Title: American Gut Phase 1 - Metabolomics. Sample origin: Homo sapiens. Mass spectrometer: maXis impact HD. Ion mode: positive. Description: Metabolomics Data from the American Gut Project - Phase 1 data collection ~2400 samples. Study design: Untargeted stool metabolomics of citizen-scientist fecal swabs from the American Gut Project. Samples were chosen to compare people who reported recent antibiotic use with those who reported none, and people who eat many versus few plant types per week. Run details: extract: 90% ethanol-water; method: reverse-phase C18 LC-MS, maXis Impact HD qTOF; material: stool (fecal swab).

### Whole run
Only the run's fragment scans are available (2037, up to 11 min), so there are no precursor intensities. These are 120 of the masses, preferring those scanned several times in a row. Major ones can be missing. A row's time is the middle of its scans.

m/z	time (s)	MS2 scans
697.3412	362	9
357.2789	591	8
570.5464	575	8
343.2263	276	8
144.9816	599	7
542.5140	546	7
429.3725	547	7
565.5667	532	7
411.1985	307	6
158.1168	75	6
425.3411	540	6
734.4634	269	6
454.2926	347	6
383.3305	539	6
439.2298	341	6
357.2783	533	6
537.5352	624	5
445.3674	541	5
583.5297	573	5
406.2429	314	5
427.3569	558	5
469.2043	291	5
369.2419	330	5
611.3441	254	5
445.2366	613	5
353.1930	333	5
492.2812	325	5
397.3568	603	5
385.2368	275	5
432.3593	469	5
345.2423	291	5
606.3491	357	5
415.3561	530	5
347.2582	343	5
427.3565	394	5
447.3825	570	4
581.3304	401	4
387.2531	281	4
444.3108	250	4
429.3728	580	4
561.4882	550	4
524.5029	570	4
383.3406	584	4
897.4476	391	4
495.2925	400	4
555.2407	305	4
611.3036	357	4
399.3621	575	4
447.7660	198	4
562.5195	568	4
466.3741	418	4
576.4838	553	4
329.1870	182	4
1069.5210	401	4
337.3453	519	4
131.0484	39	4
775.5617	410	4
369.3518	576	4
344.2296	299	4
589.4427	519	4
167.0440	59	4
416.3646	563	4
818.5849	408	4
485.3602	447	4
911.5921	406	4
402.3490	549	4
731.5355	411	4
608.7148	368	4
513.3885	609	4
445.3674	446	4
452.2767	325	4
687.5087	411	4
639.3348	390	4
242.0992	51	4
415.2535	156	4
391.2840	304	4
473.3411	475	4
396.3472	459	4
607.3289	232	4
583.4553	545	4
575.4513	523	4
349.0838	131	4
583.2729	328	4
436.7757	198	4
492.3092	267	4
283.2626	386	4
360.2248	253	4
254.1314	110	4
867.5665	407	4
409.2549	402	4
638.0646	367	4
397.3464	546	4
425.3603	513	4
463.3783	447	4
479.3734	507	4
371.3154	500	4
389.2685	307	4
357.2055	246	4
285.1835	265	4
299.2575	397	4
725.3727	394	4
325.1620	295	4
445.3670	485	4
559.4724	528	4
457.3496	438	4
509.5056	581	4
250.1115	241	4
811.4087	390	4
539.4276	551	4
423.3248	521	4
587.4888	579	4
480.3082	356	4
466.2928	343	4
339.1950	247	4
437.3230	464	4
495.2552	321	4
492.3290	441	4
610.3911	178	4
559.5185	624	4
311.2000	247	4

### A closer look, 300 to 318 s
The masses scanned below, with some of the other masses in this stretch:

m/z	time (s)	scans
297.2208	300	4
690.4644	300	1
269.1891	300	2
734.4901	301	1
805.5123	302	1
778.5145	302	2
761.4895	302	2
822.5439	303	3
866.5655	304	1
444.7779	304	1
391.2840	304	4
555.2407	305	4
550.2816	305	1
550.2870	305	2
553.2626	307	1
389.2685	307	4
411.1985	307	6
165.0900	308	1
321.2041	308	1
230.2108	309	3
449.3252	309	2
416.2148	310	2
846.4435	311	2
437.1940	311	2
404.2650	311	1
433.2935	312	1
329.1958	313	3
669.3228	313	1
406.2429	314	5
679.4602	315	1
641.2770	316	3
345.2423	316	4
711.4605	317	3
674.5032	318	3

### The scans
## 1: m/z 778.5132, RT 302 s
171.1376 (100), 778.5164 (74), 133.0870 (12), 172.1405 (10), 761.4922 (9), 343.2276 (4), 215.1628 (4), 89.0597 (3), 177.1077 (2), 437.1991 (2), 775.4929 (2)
Ion formula probably C36H76NO16+. This ion alone may not settle the call. Confidence 0.87.
Peaks: 171.1376 C10H19O2+ | 215.1628 C12H23O3+ | 778.5164 precursor

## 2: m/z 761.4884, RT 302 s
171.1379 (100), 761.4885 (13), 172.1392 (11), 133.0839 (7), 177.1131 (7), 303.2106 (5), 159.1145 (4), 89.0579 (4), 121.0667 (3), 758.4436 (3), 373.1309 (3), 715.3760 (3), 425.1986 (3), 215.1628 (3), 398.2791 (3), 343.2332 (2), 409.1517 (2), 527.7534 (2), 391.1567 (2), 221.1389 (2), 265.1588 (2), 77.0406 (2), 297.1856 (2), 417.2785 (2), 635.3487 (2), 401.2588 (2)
Ion formula probably C36H73O16+. This scan alone may not settle the call. Confidence 0.82.
Chance of each structure for C36H72O16 [M+H]+: CCCCC(CC)C(=O)OCCOCCOCCOCCOCCOCCOCCOCCOCCOCCOCCOCCOCCOCCO, p=0.10 | CCCCCCCC(=O)OCCOCCOCCOCCOCCOCCOCCOCCOCCOCCOCCOCCOCCOCCO, p=0.05 | something else, p=0.85
Peaks: 171.1379 C10H19O2+ | 303.2106 C23H27+ | 761.4885 precursor

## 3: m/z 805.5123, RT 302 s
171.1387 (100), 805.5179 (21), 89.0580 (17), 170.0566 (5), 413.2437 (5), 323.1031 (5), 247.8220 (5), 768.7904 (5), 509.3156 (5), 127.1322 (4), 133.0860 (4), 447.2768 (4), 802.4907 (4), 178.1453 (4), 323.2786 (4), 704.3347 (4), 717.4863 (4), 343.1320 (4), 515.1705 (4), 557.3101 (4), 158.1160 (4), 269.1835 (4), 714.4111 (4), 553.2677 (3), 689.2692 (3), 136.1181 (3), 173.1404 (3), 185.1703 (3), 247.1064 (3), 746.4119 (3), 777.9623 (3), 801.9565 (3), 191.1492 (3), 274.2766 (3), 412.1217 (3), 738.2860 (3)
Ion formula probably C38H77O17+. This scan alone may not settle the call.

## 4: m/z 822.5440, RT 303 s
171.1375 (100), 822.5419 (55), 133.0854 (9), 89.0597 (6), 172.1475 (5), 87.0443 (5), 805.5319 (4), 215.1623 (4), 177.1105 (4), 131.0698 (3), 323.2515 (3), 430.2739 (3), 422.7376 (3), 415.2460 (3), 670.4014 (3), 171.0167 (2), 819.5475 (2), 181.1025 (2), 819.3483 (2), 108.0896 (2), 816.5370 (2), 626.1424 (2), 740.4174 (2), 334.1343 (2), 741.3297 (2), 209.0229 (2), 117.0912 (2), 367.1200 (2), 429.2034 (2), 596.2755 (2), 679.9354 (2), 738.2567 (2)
[M+NH4]+ of C38H76O17; best candidate, uncertain: CCCCCCCC(=O)OCCOCCOCCOCCOCCOCCOCCOCCOCCOCCOCCOCCOCCOCCOCCO. Confidence 0.69. Likely class: Fatty Acyls. This scan alone may not settle the call.
Chance of each structure for C38H76O17 [M+NH4]+: CCCCCCCC(=O)OCCOCCOCCOCCOCCOCCOCCOCCOCCOCCOCCOCCOCCOCCOCCO, p=0.69 | CCCCC(CC)C(=O)OCCOCCOCCOCCOCCOCCOCCOCCOCCOCCOCCOCCOCCOCCOCCO, p=0.03 | something else, p=0.28
Peaks: 87.0443 C4H7O2+ | 89.0597 C4H9O2+ | 133.0854 C6H13O3+ | 171.1375 C10H19O2+ | 215.1623 C12H23O3+ | 822.5419 precursor

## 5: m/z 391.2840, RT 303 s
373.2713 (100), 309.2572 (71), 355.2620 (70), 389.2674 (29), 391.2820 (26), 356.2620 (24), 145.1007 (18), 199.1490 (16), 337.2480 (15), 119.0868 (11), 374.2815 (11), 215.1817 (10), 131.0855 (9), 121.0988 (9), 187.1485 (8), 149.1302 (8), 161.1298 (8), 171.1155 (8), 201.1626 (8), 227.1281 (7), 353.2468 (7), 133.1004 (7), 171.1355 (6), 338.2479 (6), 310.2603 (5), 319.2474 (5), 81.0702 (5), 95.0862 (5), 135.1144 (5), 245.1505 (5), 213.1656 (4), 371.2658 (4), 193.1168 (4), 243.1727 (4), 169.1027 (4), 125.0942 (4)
Level 3: C24H38O4 | [M+H]+ | 12-Ketolithocholic acid or isomer | CC(CCC(=O)O)C1CCC2C3CCC4CC(O)CCC4(C)C3CC(=O)C12C. Belongs to Lipids and lipid-like molecules > Steroids and steroid derivatives.
Peaks: 81.0702 C6H9+ | 133.1004 C10H13+ | 145.1007 C11H13+ | 201.1626 C15H21+ | 309.2572 C23H33+ | 355.2620 C24H35O2+ (loss of 2 H2O) | 373.2713 C24H37O3+ (loss of H2O) | 391.2820 precursor

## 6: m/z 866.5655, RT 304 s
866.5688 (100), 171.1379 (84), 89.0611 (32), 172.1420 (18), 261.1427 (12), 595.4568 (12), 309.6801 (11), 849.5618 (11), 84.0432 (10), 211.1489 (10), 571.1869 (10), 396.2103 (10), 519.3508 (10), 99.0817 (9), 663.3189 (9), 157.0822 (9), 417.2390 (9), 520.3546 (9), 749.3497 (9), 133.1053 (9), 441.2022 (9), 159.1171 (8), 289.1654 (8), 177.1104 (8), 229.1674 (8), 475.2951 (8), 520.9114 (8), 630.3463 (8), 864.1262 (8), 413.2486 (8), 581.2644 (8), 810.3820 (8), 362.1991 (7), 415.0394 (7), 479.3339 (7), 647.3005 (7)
Ion formula probably C40H84NO18+. This scan alone may not settle the call.

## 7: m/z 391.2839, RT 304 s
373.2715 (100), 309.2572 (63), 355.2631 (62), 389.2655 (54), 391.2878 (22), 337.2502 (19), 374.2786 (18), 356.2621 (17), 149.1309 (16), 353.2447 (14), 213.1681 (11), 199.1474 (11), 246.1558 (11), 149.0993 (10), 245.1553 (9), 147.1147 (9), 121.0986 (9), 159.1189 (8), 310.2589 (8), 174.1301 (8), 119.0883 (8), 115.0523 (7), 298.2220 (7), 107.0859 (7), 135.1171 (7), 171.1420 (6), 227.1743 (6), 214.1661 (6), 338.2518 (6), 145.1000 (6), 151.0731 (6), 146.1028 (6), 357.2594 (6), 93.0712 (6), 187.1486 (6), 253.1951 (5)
Ion formula C24H39O4+; adduct and structure open. Confidence 1.00. Likely class: Steroids and steroid derivatives.
Peaks: 107.0859 C8H11+ | 135.1171 C10H15+ | 145.1000 C11H13+ | 149.1309 C11H17+ | 199.1474 C15H19+ | 309.2572 C23H33+ | 337.2502 C24H33O+ (loss of 3 H2O) | 355.2631 C24H35O2+ (loss of 2 H2O) | 373.2715 C24H37O3+ (loss of H2O) | 374.2786 C24H38O3+•

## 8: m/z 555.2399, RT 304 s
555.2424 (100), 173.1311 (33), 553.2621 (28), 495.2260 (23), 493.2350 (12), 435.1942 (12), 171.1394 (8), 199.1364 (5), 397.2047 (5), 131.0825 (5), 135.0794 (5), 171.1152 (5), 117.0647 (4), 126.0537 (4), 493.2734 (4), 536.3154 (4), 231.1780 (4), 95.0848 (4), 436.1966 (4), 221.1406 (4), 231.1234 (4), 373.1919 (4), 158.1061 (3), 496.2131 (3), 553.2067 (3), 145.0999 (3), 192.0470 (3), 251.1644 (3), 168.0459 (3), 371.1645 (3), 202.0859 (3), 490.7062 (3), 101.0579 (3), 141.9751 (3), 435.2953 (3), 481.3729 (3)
Ion formula probably C25H40NaO12+. This scan alone may not settle the call.

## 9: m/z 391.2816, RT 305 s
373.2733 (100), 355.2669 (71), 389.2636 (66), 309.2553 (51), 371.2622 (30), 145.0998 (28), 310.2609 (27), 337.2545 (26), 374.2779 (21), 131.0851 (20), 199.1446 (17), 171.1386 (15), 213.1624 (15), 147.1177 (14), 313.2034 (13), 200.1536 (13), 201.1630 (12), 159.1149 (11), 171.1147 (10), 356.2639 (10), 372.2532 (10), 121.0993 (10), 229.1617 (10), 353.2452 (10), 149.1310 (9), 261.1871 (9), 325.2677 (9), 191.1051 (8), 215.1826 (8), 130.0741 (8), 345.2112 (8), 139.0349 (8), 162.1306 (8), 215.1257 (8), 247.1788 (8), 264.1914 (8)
Ion formula probably C22H40NaO4+.

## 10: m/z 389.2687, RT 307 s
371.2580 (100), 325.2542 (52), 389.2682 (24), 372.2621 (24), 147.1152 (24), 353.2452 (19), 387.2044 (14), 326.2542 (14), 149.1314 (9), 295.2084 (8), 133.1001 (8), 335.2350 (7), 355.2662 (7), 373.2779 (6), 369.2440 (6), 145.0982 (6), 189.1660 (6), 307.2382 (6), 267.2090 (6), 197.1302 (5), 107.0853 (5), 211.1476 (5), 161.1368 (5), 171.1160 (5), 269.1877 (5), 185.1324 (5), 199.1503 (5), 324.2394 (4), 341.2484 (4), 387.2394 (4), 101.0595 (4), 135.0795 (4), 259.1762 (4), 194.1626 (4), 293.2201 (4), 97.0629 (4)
Ion formula C24H37O4+; adduct and structure open. Confidence 1.00. Likely class: Steroids and steroid derivatives. May be an in-source fragment.
Peaks: 101.0595 C5H9O2+ | 107.0853 C8H11+ | 133.1001 C10H13+ | 135.0795 C9H11O+ | 147.1152 C11H15+ | 149.1314 C11H17+ | 171.1160 C13H15+ | 185.1324 C14H17+ | 211.1476 C16H19+ | 267.2090 C20H27+ | 269.1877 C19H25O+ | 335.2350 C24H31O+ (loss of 3 H2O) | 353.2452 C24H33O2+ (loss of 2 H2O) | 371.2580 C24H35O3+ (loss of H2O) | 389.2682 precursor

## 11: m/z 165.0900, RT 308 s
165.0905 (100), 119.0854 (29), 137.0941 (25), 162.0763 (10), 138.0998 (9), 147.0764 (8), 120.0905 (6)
Ion formula probably C10H13O2+. This scan alone may not settle the call.

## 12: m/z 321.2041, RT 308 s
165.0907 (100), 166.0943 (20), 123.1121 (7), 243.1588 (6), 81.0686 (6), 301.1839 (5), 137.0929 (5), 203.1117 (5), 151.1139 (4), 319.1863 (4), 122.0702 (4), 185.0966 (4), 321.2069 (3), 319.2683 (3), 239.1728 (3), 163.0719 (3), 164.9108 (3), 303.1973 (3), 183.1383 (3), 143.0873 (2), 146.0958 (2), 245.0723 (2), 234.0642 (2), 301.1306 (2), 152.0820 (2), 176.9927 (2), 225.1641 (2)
[M+H]+ of C19H28O4; a weak lead is 5'-Carboxy-alpha-chromanol, Cc1c(C)c2c(c(C)c1O)CCC(C)(CCCC(C)C(=O)O)O2 or something close to it. Confidence 0.58. Likely class: Benzopyrans.
Chance of each structure for C19H28O4 [M+H]+: 5'-Carboxy-alpha-chromanol, Cc1c(C)c2c(c(C)c1O)CCC(C)(CCCC(C)C(=O)O)O2, p=0.43 | something else, p=0.57
Peaks: 81.0686 C6H9+ | 165.0907 C10H13O2+ | 243.1588 C13H23O4+ (loss of C6H6) | 321.2069 precursor

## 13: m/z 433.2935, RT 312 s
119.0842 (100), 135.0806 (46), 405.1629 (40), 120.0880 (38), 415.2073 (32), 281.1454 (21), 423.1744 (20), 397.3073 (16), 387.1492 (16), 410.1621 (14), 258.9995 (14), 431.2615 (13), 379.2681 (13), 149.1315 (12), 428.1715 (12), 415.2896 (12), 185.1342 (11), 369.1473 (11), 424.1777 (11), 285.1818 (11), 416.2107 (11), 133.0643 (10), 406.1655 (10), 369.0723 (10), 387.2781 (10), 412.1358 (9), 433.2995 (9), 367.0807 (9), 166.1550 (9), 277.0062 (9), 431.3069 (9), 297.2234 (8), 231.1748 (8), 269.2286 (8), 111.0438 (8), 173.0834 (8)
Fragments with one fitting formula: 149.1315 C11H17+, 135.0806 C9H11O+, 119.0842 C9H11+, 111.0438 C6H7O2+.

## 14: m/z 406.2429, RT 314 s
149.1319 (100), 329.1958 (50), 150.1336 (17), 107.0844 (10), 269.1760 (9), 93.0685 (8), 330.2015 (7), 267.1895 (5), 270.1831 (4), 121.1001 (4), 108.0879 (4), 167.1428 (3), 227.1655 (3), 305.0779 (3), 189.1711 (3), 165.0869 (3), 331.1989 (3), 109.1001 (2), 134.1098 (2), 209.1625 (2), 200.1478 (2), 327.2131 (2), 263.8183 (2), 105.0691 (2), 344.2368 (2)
Ion C19H36NO8+, likely [M+NH4]+ of C19H32O8; structure open. Confidence 0.96. Likely class: Carboxylic acids and derivatives.
Peaks: 93.0685 C7H9+ | 107.0844 C8H11+ | 121.1001 C9H13+ | 149.1319 C11H17+ | 270.1831 C18H24NO+ | 329.1958 C17H29O6+ (loss of C2H7NO2)

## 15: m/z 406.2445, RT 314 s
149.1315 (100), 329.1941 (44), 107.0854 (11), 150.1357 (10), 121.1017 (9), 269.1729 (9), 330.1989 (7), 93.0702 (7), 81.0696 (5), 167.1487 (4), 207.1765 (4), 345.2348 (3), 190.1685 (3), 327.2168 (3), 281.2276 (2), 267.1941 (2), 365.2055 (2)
Ion C19H36NO8+, likely [M+NH4]+ of C19H32O8; structure open. Confidence 0.96. Likely class: Carboxylic acids and derivatives.
Peaks: 81.0696 C6H9+ | 93.0702 C7H9+ | 107.0854 C8H11+ | 121.1017 C9H13+ | 149.1315 C11H17+ | 269.1729 C15H25O4+ | 329.1941 C17H29O6+ (loss of C2H7NO2)

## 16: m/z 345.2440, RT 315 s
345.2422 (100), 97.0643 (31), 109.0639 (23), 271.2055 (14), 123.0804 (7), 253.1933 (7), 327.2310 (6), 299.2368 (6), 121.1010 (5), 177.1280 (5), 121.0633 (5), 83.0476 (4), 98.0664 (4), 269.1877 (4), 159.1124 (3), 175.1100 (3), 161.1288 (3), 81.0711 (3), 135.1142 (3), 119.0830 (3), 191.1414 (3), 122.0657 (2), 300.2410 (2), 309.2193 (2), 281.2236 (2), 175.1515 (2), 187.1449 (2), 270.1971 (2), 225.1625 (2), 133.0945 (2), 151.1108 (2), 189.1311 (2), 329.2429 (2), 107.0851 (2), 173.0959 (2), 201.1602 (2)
Ion formula C22H33O3+; adduct and structure open. Confidence 1.00. Likely class: Steroids and steroid derivatives.
Peaks: 97.0643 C6H9O+ | 107.0851 C8H11+ | 109.0639 C7H9O+ | 121.0633 C8H9O+ | 121.1010 C9H13+ | 123.0804 C8H11O+ | 151.1108 C10H15O+ | 173.0959 C12H13O+ | 175.1100 C12H15O+ | 191.1414 C13H19O+ | 225.1625 C17H21+ | 253.1933 C19H25+ (loss of C3H8O3) | 269.1877 C19H25O+ (loss of C3H8O2) | 271.2055 C19H27O+ (loss of C3H6O2) | 281.2236 C21H29+ (loss of CH2O2 + H2O) | 299.2368 C21H31O+ (loss of CH2O2) | 309.2193 C22H29O+ (loss of 2 H2O) | 327.2310 C22H31O2+ (loss of H2O) | 345.2422 precursor

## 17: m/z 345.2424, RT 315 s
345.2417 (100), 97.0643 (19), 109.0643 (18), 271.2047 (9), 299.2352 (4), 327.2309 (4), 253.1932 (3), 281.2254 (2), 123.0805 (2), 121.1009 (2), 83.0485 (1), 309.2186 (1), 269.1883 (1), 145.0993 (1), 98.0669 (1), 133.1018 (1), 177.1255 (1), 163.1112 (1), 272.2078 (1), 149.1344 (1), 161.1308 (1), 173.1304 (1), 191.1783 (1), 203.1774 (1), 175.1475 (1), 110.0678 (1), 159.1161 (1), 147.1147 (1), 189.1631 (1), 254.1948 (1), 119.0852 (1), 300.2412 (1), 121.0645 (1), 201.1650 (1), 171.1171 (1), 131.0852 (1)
Ion formula C22H33O3+; adduct and structure open. Confidence 1.00. Likely class: Steroids and steroid derivatives.
Peaks: 83.0485 C5H7O+ | 97.0643 C6H9O+ | 109.0643 C7H9O+ | 121.1009 C9H13+ | 123.0805 C8H11O+ | 159.1161 C12H15+ | 163.1112 C11H15O+ | 175.1475 C13H19+ | 177.1255 C12H17O+ | 189.1631 C14H21+ | 191.1783 C14H23+ | 203.1774 C15H23+ | 253.1932 C19H25+ (loss of C3H8O3) | 269.1883 C19H25O+ (loss of C3H8O2) | 271.2047 C19H27O+ (loss of C3H6O2) | 281.2254 C21H29+ (loss of CH2O2 + H2O) | 299.2352 C21H31O+ (loss of CH2O2) | 309.2186 C22H29O+ (loss of 2 H2O) | 327.2309 C22H31O2+ (loss of H2O) | 345.2417 precursor

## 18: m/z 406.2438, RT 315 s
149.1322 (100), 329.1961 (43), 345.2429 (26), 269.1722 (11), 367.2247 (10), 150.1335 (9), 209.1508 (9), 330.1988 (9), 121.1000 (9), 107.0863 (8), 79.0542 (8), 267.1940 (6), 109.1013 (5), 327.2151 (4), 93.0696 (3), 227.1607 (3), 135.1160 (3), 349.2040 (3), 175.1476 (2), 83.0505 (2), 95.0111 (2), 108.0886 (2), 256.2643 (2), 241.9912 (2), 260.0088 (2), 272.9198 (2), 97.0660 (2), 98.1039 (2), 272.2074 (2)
Ion C19H36NO8+, likely [M+NH4]+ of C19H32O8; structure open. Confidence 0.95. Likely class: Carboxylic acids and derivatives.
Peaks: 79.0542 C6H7+ | 109.1013 C8H13+ | 121.1000 C9H13+ | 149.1322 C11H17+ | 267.1940 C16H27O3+ | 269.1722 C15H25O4+ | 327.2151 C18H31O5+ (loss of CH5NO3) | 329.1961 C17H29O6+ (loss of C2H7NO2)

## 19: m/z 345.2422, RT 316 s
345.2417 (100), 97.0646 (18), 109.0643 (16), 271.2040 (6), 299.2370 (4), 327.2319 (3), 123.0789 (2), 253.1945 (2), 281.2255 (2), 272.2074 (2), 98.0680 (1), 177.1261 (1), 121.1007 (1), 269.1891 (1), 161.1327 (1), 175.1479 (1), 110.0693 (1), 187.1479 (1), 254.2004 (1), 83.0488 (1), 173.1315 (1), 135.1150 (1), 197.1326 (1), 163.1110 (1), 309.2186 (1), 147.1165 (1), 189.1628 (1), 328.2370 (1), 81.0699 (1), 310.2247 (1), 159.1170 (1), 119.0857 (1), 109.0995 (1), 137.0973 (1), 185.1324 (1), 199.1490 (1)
Ion formula C22H33O3+; adduct and structure open. Confidence 1.00. Likely class: Steroids and steroid derivatives.
Peaks: 83.0488 C5H7O+ | 97.0646 C6H9O+ | 109.0643 C7H9O+ | 121.1007 C9H13+ | 147.1165 C11H15+ | 161.1327 C12H17+ | 163.1110 C11H15O+ | 173.1315 C13H17+ | 175.1479 C13H19+ | 177.1261 C12H17O+ | 187.1479 C14H19+ | 189.1628 C14H21+ | 197.1326 C15H17+ | 253.1945 C19H25+ (loss of C3H8O3) | 269.1891 C19H25O+ (loss of C3H8O2) | 271.2040 C19H27O+ (loss of C3H6O2) | 281.2255 C21H29+ (loss of CH2O2 + H2O) | 299.2370 C21H31O+ (loss of CH2O2) | 309.2186 C22H29O+ (loss of 2 H2O) | 327.2319 C22H31O2+ (loss of H2O) | 345.2417 precursor

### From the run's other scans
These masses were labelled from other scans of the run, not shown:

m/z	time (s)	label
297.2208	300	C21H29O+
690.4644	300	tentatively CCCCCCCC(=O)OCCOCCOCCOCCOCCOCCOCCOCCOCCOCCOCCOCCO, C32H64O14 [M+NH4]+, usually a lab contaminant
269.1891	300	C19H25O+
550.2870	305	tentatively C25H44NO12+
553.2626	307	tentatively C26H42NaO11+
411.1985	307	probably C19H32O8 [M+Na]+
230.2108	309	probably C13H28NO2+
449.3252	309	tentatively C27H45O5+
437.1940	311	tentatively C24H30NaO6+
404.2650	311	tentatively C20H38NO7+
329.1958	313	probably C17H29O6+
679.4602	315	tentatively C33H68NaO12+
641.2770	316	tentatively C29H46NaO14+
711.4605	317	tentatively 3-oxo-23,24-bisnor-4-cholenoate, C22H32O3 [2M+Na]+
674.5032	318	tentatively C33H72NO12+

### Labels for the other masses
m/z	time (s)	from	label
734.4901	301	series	probably a PEG-type polymer or detergent, in a series 44.026 Da apart in neutral mass
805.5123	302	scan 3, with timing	probably [M+H]+ of the molecule that gives 822.5439 (C38H76O17), usually a lab contaminant
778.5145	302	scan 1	tentatively C36H76NO16+, in a PEG-type series, so probably a contaminant
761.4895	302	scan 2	tentatively C36H73O16+
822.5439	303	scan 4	tentatively CCCCCCCC(=O)OCCOCCOCCOCCOCCOCCOCCOCCOCCOCCOCCOCCOCCOCCOCCO, C38H76O17 [M+NH4]+, usually a lab contaminant
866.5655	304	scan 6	tentatively C40H84NO18+, in a PEG-type series, so probably a contaminant
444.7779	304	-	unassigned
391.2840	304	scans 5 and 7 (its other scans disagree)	tentatively 12-Ketolithocholic acid or an isomer, C24H38O4 [M+H]+
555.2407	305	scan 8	tentatively C25H40NaO12+
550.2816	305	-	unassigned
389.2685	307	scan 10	C24H37O4+
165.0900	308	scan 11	tentatively C10H13O2+
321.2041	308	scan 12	tentatively 5'-Carboxy-alpha-chromanol or an isomer, C19H28O4 [M+H]+
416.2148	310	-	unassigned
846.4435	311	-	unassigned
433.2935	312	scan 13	unassigned
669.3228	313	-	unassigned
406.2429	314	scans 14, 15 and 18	probably C19H32O8 [M+NH4]+
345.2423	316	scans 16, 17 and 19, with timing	probably [M+H]+ of the molecule that gives 711.4605 (tentatively 3-oxo-23,24-bisnor-4-cholenoate)

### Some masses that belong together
- At 303 s, 2 masses probably come from one molecule, tentatively CCCCCCCC(=O)OCCOCCOCCOCCOCCOCCOCCOCCOCCOCCOCCOCCOCCOCCOCCO (C38H76O17), usually a lab contaminant: 822.5439 [M+NH4]+ and 805.5123 [M+H]+.
- At 317 s, 2 masses probably come from one molecule, tentatively 3-oxo-23,24-bisnor-4-cholenoate (C22H32O3): 711.4605 [2M+Na]+ and 345.2423 [M+H]+.